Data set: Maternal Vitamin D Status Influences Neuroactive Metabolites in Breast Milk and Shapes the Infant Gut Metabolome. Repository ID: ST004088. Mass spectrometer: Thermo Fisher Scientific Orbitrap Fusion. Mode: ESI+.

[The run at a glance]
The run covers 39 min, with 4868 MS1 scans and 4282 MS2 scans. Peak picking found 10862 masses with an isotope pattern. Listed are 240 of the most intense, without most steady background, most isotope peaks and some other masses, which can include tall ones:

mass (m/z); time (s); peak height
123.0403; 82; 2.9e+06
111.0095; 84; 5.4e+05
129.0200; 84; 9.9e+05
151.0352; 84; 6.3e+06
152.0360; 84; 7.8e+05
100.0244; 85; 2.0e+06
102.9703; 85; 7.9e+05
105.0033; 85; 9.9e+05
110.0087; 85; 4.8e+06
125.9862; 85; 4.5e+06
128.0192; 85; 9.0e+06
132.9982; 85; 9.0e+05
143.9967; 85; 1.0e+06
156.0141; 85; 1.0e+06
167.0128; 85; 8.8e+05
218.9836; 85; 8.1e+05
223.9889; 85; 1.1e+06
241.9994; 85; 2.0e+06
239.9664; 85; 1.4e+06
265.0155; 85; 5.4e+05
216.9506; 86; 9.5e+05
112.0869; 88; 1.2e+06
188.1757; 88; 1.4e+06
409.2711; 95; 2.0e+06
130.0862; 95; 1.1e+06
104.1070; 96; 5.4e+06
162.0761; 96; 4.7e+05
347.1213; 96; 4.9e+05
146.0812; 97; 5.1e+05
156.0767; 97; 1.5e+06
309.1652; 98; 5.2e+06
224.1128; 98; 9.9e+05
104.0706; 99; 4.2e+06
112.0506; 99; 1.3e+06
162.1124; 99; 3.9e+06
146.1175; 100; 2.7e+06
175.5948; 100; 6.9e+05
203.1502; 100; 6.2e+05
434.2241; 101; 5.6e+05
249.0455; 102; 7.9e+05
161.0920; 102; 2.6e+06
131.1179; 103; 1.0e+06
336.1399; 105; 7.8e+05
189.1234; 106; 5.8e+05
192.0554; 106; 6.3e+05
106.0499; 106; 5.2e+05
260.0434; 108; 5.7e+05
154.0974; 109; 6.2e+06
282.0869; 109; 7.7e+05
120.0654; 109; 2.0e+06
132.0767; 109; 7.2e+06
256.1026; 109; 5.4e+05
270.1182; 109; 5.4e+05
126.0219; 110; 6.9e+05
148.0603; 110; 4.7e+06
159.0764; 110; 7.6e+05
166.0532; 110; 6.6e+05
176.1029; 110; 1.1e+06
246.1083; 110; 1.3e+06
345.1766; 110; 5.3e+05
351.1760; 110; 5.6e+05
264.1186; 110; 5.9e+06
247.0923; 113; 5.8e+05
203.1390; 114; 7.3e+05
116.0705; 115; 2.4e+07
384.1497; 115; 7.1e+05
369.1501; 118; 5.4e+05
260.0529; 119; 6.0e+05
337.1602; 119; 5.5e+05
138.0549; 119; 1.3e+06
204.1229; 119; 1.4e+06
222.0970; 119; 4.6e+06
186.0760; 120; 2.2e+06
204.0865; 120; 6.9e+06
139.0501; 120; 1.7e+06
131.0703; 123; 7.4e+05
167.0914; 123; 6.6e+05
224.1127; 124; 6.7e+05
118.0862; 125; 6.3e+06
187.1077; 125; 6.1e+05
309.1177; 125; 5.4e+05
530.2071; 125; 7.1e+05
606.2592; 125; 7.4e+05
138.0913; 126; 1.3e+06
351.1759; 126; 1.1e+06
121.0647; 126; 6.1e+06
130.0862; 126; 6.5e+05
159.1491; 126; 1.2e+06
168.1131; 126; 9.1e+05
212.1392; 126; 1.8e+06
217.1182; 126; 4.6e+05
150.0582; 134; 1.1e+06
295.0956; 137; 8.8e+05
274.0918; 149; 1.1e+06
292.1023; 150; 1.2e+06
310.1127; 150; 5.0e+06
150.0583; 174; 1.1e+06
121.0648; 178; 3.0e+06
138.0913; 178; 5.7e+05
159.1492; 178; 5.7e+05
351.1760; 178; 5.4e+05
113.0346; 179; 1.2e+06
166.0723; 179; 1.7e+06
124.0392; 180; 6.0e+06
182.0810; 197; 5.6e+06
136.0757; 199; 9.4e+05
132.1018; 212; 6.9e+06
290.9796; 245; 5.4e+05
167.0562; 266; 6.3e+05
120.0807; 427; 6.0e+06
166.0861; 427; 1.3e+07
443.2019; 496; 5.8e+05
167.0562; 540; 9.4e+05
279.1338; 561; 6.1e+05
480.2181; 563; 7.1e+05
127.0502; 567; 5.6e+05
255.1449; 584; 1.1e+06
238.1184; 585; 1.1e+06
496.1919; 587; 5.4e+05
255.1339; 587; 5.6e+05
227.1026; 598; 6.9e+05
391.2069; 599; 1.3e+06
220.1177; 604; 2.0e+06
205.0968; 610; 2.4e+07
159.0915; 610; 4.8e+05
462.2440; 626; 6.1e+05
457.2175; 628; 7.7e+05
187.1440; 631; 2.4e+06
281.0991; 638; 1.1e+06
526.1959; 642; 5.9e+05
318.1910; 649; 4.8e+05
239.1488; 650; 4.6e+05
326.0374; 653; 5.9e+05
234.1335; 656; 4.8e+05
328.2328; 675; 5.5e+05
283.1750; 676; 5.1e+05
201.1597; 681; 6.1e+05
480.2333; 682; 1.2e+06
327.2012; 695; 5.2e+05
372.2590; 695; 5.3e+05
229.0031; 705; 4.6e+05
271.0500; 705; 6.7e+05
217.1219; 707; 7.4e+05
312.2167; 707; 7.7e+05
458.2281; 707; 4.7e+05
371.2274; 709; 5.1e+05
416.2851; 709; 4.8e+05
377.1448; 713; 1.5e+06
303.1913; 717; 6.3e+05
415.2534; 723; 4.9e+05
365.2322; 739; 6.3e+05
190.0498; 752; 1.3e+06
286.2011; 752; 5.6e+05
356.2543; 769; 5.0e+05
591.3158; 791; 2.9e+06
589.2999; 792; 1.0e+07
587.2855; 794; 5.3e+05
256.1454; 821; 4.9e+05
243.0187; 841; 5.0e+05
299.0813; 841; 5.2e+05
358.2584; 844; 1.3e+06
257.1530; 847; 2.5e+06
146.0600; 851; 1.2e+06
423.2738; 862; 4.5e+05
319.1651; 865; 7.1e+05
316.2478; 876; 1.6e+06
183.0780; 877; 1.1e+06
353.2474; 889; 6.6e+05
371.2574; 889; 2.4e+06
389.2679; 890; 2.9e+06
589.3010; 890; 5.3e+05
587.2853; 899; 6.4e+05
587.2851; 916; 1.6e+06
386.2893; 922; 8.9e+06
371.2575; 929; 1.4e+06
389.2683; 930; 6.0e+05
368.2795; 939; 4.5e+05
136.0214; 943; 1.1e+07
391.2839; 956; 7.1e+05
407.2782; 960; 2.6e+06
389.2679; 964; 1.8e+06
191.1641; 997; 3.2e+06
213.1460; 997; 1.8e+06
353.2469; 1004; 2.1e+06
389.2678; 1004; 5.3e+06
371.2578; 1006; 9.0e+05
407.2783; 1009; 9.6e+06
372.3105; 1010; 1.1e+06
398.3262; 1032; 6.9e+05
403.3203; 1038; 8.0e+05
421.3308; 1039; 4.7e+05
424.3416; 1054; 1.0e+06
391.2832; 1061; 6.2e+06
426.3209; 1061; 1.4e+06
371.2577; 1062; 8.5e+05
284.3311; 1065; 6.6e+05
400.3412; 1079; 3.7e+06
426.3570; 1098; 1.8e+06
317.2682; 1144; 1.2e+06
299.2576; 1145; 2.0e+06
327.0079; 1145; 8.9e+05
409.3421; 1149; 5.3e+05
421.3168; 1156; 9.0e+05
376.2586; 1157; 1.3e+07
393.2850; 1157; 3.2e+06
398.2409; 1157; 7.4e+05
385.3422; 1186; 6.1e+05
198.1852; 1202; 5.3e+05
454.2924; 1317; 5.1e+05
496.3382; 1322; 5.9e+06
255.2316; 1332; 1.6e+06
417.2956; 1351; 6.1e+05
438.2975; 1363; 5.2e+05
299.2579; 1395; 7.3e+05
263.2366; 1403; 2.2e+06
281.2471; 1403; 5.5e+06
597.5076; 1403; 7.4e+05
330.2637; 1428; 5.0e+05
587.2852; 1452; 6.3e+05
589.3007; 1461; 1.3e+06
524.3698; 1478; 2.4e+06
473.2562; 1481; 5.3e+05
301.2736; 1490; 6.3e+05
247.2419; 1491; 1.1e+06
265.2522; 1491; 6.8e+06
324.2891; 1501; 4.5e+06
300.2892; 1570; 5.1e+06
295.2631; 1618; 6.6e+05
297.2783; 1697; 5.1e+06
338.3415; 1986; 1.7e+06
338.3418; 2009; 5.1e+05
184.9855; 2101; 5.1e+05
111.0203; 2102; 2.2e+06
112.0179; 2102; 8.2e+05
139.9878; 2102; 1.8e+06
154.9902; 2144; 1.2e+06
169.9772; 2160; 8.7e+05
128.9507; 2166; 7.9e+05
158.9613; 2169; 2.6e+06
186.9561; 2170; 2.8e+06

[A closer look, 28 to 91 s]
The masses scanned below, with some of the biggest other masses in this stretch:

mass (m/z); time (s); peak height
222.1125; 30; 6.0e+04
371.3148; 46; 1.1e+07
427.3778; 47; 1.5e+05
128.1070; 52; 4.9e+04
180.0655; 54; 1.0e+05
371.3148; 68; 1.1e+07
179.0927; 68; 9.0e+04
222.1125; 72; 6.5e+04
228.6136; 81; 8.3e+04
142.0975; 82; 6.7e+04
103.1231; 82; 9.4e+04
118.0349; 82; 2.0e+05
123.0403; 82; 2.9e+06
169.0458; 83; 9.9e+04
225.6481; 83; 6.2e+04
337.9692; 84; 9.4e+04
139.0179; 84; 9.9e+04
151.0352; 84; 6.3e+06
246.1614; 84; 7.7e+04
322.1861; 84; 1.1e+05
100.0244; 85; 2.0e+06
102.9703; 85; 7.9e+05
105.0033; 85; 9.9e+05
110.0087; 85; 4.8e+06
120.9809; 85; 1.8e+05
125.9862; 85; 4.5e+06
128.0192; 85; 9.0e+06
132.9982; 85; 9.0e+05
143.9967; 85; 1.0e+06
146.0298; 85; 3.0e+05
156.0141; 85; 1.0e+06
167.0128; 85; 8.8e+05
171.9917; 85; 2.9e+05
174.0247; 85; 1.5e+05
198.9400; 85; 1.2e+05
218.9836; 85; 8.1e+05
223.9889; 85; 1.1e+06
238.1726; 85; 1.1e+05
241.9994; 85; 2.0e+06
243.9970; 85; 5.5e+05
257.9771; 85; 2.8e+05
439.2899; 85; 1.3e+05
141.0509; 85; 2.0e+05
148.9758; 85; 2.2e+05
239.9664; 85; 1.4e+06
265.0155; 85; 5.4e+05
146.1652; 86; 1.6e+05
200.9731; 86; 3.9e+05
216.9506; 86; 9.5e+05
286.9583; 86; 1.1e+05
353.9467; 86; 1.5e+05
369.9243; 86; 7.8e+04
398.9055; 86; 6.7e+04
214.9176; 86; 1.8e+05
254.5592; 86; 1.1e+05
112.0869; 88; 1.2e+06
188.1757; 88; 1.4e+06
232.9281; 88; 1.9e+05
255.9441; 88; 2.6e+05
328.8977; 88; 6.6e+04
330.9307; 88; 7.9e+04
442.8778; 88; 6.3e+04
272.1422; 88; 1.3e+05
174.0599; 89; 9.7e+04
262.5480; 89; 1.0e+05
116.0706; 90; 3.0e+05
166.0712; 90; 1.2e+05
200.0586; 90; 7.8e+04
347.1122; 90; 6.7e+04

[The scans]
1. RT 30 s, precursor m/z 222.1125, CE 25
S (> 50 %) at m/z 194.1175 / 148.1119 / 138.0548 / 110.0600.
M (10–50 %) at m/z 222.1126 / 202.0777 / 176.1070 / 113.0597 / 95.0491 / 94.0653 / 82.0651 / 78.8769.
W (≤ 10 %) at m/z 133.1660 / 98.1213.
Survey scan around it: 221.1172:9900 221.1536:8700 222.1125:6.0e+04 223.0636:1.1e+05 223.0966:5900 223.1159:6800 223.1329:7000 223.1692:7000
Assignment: Likely formula C12H15NO3 ([M+H]+, ion C12H16NO3+). Estimated probability 0.79.
Possible structures for C12H15NO3 [M+H]+ (probability): CCC(C)C1C(=O)OCc2ccc(C=O)n21 24% | Cc1ccc(C=O)n1C1C(=O)OC(C)C1C (in silico) 3% | other 73%
Peaks: 82.0651 C5H8N+ | 94.0653 C6H8N+ | 95.0491 C6H7O+ | 110.0600 C6H8NO+ | 113.0597 C6H9O2+ | 138.0548 C7H8NO2+ (loss of C5H8O) | 148.1119 C10H14N+ (loss of C2H2O3) | 176.1070 C11H14NO+ (loss of CH2O2) | 194.1175 C11H16NO2+ (loss of CO) | 222.1126 C12H16NO3+ precursor

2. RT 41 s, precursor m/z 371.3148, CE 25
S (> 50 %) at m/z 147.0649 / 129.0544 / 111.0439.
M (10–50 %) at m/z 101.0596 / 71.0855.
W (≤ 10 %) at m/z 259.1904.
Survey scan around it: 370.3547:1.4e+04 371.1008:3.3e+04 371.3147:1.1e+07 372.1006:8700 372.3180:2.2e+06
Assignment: [M+H]+ of Di(2-ethylhexyl) adipate (C22H42O4); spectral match. CCCCC(CC)COC(=O)CCCCC(=O)OCC(CC)CCCC.
Peaks: 71.0855 C5H11+ | 101.0596 C5H9O2+ | 111.0439 C6H7O2+ | 129.0544 C6H9O3+ | 147.0649 C6H11O4+ | 259.1904 C14H27O4+ (piece *OC(=O)CCCCC(=O)OCC(CC)CCCC)

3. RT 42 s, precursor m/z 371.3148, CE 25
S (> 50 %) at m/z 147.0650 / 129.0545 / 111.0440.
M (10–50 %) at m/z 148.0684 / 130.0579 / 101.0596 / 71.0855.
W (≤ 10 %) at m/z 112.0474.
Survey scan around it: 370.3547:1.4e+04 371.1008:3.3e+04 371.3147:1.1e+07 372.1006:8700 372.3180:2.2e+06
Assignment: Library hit: Di(2-ethylhexyl) adipate; C22H42O4; [M+H]+; C(CC)(CCCC)COC(=O)CCCCC(=O)OCC(CC)CCCC.
Peaks: 71.0855 C5H11+ | 101.0596 C5H9O2+ | 111.0440 C6H7O2+ | 129.0545 C6H9O3+ | 147.0650 C6H11O4+

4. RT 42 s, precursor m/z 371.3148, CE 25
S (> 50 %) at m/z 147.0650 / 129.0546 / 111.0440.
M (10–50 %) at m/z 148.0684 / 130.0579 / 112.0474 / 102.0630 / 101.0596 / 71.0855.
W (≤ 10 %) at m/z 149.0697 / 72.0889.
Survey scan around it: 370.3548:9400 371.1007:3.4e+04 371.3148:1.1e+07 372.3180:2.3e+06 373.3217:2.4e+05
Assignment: [M+H]+ of C22H42O4. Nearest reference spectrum Di(2-ethylhexyl) adipate, C(CCC(=O)OCC(CC)CCCC)CC(=O)OCC(CC)CCCC; the fit is partial, so an isomer is as likely.
Peaks: 71.0855 C5H11+ | 101.0596 C5H9O2+ | 111.0440 C6H7O2+ | 129.0546 C6H9O3+ | 147.0650 C6H11O4+

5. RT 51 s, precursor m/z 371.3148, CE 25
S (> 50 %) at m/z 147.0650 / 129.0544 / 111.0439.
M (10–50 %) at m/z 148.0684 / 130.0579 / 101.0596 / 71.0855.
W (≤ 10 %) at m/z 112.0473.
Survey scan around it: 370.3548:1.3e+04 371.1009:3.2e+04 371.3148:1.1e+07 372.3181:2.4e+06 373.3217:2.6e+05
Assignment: Neutral formula C22H42O4 ([M+H]+); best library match Di(2-ethylhexyl) adipate, SMILES CCCCC(CC)COC(=O)CCCCC(=O)OCC(CC)CCCC.
Peaks: 71.0855 C5H11+ | 101.0596 C5H9O2+ | 111.0439 C6H7O2+ | 129.0544 C6H9O3+ | 147.0650 C6H11O4+

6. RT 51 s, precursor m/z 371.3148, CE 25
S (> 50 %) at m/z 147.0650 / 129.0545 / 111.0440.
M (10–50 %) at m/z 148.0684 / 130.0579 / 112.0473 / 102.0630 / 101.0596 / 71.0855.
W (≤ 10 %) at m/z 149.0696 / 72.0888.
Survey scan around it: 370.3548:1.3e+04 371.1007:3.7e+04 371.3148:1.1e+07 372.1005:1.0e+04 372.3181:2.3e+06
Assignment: Formula C22H42O4, ion [M+H]+. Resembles Di(2-ethylhexyl) adipate (CCCCC(CC)COC(=O)CCCCC(=O)OCC(CC)CCCC) but not peak for peak; possibly an isomer.
Peaks: 71.0855 C5H11+ | 101.0596 C5H9O2+ | 111.0440 C6H7O2+ | 129.0545 C6H9O3+ | 147.0650 C6H11O4+

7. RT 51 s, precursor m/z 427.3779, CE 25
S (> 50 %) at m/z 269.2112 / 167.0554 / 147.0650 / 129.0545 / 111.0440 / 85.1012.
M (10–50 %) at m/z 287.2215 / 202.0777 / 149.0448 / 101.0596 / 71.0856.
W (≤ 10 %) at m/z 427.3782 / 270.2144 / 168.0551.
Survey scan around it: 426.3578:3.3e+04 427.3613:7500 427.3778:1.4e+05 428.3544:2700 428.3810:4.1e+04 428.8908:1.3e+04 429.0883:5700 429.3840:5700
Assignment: Likely formula C26H50O4 ([M+H]+, ion C26H51O4+). Estimated probability 0.99.
Possible structures for C26H50O4 [M+H]+ (probability): bis(8-methylnonyl) hexanedioate, CC(C)CCCCCCCOC(=O)CCCCC(=O)OCCCCCCCC(C)C 21% | didecyl hexanedioate, CCCCCCCCCCOC(=O)CCCCC(=O)OCCCCCCCCCC 5% | CC(C)CCCC(C)CCOC(=O)CCCCC(=O)OCCC(C)CCCC(C)C (in silico) 4% | bis(5-methyl-2-propan-2-ylhexyl) hexanedioate, CC(C)CCC(COC(=O)CCCCC(=O)OCC(CCC(C)C)C(C)C)C(C)C 4% | bis(2-ethyloctyl) hexanedioate, CCCCCCC(CC)COC(=O)CCCCC(=O)OCC(CC)CCCCCC 4% | other 62%
Peaks: 71.0856 C5H11+ | 85.1012 C6H13+ | 101.0596 C5H9O2+ | 111.0440 C6H7O2+ | 129.0545 C6H9O3+ | 147.0650 C6H11O4+ | 269.2112 C16H29O3+ | 287.2215 C16H31O4+ | 427.3782 C26H51O4+ precursor

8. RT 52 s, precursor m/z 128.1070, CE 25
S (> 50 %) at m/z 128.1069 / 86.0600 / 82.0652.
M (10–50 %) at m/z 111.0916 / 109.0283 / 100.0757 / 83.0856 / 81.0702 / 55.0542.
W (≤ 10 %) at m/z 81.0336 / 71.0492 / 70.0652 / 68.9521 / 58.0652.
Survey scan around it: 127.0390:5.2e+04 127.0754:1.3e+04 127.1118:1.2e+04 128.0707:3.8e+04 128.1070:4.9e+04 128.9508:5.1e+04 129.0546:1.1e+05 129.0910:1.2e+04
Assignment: Composition C7H14NO+; not identified further. Estimated probability 0.97.
Peaks: 55.0542 C4H7+ (loss of C3H7NO) | 58.0652 C3H8N+ (loss of C4H6O) | 70.0652 C4H8N+ (loss of C3H6O) | 71.0492 C4H7O+ (loss of C3H7N) | 81.0702 C6H9+ (loss of CH5NO) | 82.0652 C5H8N+ (loss of C2H6O) | 83.0856 C6H11+ (loss of CH3NO) | 86.0600 C4H8NO+ (loss of C3H6) | 100.0757 C5H10NO+ (loss of C2H4) | 128.1069 C7H14NO+ precursor

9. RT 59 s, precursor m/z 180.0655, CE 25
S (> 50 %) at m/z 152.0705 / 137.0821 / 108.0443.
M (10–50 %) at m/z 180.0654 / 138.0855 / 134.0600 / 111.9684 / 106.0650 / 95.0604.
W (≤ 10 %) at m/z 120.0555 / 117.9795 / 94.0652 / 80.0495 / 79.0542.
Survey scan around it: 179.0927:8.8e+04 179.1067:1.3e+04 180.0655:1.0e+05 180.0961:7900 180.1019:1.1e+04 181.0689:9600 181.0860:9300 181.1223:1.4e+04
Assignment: Composition C9H10NO3+; not identified further. Estimated probability 1.00.
Possible structures (probability): 2-[2-formyl-5-(hydroxymethyl)pyrrol-1-yl]propanoic acid, CC(C(=O)O)n1c(C=O)ccc1CO as [M+H-H2O]+ (in silico) 13% | CC1C(=O)OCc2ccc(C=O)n21 as [M+H]+ 11% | other 76%
Peaks: 79.0542 C6H7+ | 80.0495 C5H6N+ | 94.0652 C6H8N+ (loss of C3H2O3) | 106.0650 C7H8N+ (loss of C2H2O3) | 108.0443 C6H6NO+ (loss of C3H4O2) | 134.0600 C8H8NO+ (loss of CH2O2) | 152.0705 C8H10NO2+ (loss of CO) | 180.0654 C9H10NO3+ precursor

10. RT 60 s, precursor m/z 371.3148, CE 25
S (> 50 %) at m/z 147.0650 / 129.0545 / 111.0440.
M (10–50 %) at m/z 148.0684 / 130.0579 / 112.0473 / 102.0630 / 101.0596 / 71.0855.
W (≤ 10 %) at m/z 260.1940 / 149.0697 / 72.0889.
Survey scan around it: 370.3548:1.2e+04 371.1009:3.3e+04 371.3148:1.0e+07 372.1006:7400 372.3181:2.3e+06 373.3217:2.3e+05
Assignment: Tentative: Di(2-ethylhexyl) adipate (C22H42O4, [M+H]+), CCCCC(CC)COC(=O)CCCCC(=O)OCC(CC)CCCC, or a close isomer.
Peaks: 71.0855 C5H11+ | 101.0596 C5H9O2+ | 111.0440 C6H7O2+ | 129.0545 C6H9O3+ | 147.0650 C6H11O4+

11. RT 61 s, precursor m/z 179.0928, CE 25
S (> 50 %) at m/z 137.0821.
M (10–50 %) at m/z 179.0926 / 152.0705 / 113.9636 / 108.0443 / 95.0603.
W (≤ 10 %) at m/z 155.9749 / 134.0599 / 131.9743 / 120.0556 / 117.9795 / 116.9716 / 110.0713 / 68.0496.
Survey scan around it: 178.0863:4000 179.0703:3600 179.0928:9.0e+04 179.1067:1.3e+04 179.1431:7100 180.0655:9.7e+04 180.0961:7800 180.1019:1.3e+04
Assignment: Composition C8H11N4O+; not identified further. Estimated probability 0.95.
Peaks: 68.0496 C4H6N+ | 95.0603 C5H7N2+ (loss of C3H4N2O) | 108.0443 C6H6NO+ (loss of C2H5N3) | 110.0713 C5H8N3+ (loss of C3H3NO) | 120.0556 C6H6N3+ (loss of C2H5NO) | 137.0821 C6H9N4+ (loss of C2H2O) | 179.0926 C8H11N4O+ precursor

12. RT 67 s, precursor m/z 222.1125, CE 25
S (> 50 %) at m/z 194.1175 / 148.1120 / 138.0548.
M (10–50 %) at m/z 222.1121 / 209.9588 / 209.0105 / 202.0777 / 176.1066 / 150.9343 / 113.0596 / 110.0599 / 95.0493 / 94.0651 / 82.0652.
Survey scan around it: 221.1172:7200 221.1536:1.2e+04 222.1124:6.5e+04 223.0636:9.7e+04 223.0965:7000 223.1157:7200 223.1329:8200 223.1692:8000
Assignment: Likely formula C12H15NO3 ([M+H]+, ion C12H16NO3+). Estimated probability 0.78.
Possible structures for C12H15NO3 [M+H]+ (probability): CCC(C)C1C(=O)OCc2ccc(C=O)n21 24% | Cc1ccc(C=O)n1C1C(=O)OC(C)C1C (in silico) 3% | other 73%
Peaks: 82.0652 C5H8N+ | 94.0651 C6H8N+ | 95.0493 C6H7O+ | 110.0599 C6H8NO+ | 113.0596 C6H9O2+ | 138.0548 C7H8NO2+ (loss of C5H8O) | 148.1120 C10H14N+ (loss of C2H2O3) | 176.1066 C11H14NO+ (loss of CH2O2) | 194.1175 C11H16NO2+ (loss of CO) | 222.1121 C12H16NO3+ precursor

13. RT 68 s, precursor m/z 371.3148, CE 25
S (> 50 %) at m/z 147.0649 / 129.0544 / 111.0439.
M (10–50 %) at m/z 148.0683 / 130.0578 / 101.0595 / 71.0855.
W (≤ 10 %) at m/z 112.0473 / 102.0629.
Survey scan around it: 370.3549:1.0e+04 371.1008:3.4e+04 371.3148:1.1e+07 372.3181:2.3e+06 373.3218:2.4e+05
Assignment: Neutral formula C22H42O4 ([M+H]+); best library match Di(2-ethylhexyl) adipate, SMILES CCCCC(CC)COC(=O)CCCCC(=O)OCC(CC)CCCC.
Peaks: 71.0855 C5H11+ | 101.0595 C5H9O2+ | 111.0439 C6H7O2+ | 129.0544 C6H9O3+ | 147.0649 C6H11O4+

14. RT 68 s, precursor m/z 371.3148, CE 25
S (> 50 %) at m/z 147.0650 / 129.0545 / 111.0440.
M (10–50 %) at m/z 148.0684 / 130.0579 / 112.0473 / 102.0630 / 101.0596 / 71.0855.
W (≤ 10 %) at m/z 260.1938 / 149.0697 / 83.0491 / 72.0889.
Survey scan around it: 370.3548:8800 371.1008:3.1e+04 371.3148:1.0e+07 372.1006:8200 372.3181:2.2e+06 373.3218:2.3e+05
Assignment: Level 3: C22H42O4 | [M+H]+ | Di(2-ethylhexyl) adipate or isomer | CCCCC(CC)COC(=O)CCCCC(=O)OCC(CC)CCCC.
Peaks: 71.0855 C5H11+ | 83.0491 C5H7O+ | 101.0596 C5H9O2+ | 111.0440 C6H7O2+ | 129.0545 C6H9O3+ | 147.0650 C6H11O4+

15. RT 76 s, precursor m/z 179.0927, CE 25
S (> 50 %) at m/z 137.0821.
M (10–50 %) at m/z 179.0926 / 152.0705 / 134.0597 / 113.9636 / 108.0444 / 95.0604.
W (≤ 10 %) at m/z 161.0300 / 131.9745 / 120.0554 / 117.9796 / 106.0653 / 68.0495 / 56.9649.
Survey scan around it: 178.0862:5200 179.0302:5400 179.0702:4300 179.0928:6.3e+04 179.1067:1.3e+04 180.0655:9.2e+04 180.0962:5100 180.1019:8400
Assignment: Composition C8H11N4O+; not identified further. Estimated probability 0.95.
Peaks: 68.0495 C4H6N+ | 95.0604 C5H7N2+ (loss of C3H4N2O) | 106.0653 C7H8N+ (loss of CH3N3O) | 108.0444 C6H6NO+ (loss of C2H5N3) | 120.0554 C6H6N3+ (loss of C2H5NO) | 137.0821 C6H9N4+ (loss of C2H2O) | 179.0926 C8H11N4O+ precursor

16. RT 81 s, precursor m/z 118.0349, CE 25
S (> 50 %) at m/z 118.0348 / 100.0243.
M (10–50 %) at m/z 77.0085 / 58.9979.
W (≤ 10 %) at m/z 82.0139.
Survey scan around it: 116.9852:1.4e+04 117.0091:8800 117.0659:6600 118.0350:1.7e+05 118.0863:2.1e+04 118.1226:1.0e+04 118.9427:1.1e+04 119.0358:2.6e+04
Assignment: Reads as magnesium adduct ion (MgC2H8NO3+). Estimated probability 0.90.

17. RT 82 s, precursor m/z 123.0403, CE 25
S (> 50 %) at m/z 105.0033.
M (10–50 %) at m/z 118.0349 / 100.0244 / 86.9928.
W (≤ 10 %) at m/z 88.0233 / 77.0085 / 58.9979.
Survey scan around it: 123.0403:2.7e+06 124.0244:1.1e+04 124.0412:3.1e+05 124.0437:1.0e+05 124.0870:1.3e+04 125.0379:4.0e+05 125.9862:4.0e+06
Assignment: Reads as magnesium adduct ion (MgC4H7N2O+). Estimated probability 0.85.

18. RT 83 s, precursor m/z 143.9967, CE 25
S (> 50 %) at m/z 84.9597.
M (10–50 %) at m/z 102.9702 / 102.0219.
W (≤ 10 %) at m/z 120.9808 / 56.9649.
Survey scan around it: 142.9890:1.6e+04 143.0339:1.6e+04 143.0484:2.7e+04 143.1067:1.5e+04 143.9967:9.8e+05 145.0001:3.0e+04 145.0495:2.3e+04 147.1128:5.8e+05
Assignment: Likely inorganic or metal-containing ion. Estimated probability 0.80.

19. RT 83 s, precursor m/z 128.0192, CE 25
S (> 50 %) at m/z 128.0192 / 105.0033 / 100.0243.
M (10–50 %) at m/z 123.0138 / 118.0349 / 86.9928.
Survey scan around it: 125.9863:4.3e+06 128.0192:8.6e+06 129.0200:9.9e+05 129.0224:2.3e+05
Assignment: Reads as magnesium adduct ion (MgC3H6NO3+). Estimated probability 0.73.

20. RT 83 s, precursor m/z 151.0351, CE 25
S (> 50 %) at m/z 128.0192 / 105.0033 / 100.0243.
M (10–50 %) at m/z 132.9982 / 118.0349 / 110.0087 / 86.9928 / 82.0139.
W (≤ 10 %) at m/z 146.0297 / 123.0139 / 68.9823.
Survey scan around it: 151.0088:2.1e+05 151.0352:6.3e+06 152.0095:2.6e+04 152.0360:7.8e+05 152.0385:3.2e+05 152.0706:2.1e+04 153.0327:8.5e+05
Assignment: Reads as magnesium adduct ion (MgC5H7N2O2+). Estimated probability 0.79.

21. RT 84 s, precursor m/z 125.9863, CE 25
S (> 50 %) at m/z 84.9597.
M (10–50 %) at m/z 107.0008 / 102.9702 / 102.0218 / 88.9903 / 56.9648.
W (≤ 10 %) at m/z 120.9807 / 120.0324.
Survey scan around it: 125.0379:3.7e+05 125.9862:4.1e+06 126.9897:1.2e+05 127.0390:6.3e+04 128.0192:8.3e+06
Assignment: Reads as calcium adduct ion (CaC3H4NO2+). Estimated probability 0.89.

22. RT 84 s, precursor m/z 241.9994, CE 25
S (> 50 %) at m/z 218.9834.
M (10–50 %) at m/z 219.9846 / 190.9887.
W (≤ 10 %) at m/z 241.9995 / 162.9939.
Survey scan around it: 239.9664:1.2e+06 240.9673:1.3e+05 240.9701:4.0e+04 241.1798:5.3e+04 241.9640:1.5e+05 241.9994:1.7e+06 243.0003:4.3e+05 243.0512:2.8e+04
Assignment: Likely inorganic or metal-containing ion. Estimated probability 0.80.

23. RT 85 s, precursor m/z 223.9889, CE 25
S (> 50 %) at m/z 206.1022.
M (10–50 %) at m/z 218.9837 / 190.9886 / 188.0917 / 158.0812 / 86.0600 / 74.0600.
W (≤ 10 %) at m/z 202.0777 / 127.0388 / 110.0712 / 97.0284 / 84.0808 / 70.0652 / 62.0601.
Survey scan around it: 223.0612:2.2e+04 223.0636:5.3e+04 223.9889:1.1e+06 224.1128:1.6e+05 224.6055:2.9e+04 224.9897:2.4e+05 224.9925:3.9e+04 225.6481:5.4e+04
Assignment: Unassigned.

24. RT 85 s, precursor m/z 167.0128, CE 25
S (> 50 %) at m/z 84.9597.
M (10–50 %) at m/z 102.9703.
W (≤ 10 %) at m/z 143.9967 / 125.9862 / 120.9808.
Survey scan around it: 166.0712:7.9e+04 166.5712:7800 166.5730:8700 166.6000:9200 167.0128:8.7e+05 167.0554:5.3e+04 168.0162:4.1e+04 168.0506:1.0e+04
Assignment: Likely inorganic or metal-containing ion. Estimated probability 0.80.

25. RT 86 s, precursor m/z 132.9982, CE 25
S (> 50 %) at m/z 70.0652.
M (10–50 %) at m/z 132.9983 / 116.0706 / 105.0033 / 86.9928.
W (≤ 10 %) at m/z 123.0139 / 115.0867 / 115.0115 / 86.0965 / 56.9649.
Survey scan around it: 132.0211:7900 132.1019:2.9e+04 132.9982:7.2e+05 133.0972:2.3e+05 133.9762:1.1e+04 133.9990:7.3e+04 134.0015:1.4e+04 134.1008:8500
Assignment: Losses from the precursor: CO to 105.0033, CH2O2 to 86.9928.

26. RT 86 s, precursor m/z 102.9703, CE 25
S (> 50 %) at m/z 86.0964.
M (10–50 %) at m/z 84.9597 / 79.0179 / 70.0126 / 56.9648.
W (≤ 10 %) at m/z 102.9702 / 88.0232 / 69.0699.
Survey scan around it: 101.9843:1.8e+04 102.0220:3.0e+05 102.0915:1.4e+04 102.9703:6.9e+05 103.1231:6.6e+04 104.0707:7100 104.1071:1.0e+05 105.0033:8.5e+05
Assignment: Likely inorganic or metal-containing ion. Estimated probability 0.80.

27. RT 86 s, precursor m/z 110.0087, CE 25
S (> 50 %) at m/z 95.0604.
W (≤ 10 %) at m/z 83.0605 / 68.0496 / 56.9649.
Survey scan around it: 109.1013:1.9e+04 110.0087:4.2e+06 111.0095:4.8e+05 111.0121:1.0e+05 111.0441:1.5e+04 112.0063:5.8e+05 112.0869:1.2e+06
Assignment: Reads as magnesium adduct ion (MgC3H4NO2+). This scan alone may not settle the call. Estimated probability 0.81.

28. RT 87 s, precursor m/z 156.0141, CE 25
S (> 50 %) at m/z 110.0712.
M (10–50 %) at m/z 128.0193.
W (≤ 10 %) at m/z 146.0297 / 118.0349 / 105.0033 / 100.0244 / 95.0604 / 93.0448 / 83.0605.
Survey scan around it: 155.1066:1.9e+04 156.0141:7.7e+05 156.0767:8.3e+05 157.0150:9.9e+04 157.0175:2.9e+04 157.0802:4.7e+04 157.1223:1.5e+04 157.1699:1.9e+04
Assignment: Reads as magnesium adduct ion (MgC4H6NO4+). Estimated probability 0.60. The spectrum may be mixed.

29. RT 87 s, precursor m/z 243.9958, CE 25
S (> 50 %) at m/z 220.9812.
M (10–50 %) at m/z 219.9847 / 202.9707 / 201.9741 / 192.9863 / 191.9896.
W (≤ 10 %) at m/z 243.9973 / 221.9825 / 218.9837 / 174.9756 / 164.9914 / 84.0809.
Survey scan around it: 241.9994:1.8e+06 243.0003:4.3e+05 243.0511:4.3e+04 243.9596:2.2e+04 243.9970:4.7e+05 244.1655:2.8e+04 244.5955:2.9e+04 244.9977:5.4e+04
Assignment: Likely inorganic or metal-containing ion. Estimated probability 0.80.

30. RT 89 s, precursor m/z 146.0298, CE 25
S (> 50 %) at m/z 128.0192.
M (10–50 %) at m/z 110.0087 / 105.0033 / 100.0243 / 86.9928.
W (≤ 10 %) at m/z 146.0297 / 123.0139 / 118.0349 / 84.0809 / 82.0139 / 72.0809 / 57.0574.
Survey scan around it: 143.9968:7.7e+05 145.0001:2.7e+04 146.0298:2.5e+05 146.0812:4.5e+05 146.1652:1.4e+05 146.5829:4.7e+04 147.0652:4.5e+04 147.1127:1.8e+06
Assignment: Reads as magnesium adduct ion (MgC3H8NO4+). Estimated probability 0.95. The spectrum may be mixed.

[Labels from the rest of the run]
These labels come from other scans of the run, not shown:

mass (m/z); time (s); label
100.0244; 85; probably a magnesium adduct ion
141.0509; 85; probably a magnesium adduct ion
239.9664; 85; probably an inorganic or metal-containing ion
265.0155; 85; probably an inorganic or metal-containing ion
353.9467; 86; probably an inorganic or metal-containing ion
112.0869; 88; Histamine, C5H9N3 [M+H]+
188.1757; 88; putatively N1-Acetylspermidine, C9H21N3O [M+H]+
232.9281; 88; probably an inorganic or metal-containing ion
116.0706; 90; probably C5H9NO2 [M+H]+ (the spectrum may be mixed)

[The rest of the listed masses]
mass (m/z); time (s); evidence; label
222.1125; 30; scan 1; probably C12H15NO3 [M+H]+
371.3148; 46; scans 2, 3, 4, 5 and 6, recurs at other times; putatively Di(2-ethylhexyl) adipate, C22H42O4 [M+H]+, usually a lab contaminant (perhaps background, or a peak's tail)
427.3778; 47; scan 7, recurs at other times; probably C26H50O4 [M+H]+ (perhaps background, or a peak's tail)
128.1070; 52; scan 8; C7H14NO+
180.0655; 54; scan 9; C9H10NO3+
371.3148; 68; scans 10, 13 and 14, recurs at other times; putatively Di(2-ethylhexyl) adipate, C22H42O4 [M+H]+, usually a lab contaminant (perhaps background, or a peak's tail)
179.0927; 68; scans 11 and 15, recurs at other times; C8H11N4O+ (perhaps background, or a peak's tail)
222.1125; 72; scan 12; probably C12H15NO3 [M+H]+
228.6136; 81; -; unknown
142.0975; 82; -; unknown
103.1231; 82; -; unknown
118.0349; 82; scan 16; probably a magnesium adduct ion
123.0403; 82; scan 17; probably a magnesium adduct ion
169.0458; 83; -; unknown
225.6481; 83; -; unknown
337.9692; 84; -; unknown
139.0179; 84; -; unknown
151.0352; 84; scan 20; probably a magnesium adduct ion
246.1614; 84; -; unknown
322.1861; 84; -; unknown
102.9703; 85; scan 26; probably an inorganic or metal-containing ion
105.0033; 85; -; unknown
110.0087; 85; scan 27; probably a magnesium adduct ion
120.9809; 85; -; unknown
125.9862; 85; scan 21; probably a calcium adduct ion
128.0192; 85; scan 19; probably a magnesium adduct ion
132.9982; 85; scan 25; unknown
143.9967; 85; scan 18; probably an inorganic or metal-containing ion
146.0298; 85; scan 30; probably a magnesium adduct ion
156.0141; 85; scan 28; probably a magnesium adduct ion
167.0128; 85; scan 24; probably an inorganic or metal-containing ion
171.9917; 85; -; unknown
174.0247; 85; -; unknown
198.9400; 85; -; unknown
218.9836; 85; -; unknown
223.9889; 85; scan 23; unknown
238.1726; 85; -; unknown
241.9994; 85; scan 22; probably an inorganic or metal-containing ion
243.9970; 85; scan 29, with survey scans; probably an isotope peak of 241.9994
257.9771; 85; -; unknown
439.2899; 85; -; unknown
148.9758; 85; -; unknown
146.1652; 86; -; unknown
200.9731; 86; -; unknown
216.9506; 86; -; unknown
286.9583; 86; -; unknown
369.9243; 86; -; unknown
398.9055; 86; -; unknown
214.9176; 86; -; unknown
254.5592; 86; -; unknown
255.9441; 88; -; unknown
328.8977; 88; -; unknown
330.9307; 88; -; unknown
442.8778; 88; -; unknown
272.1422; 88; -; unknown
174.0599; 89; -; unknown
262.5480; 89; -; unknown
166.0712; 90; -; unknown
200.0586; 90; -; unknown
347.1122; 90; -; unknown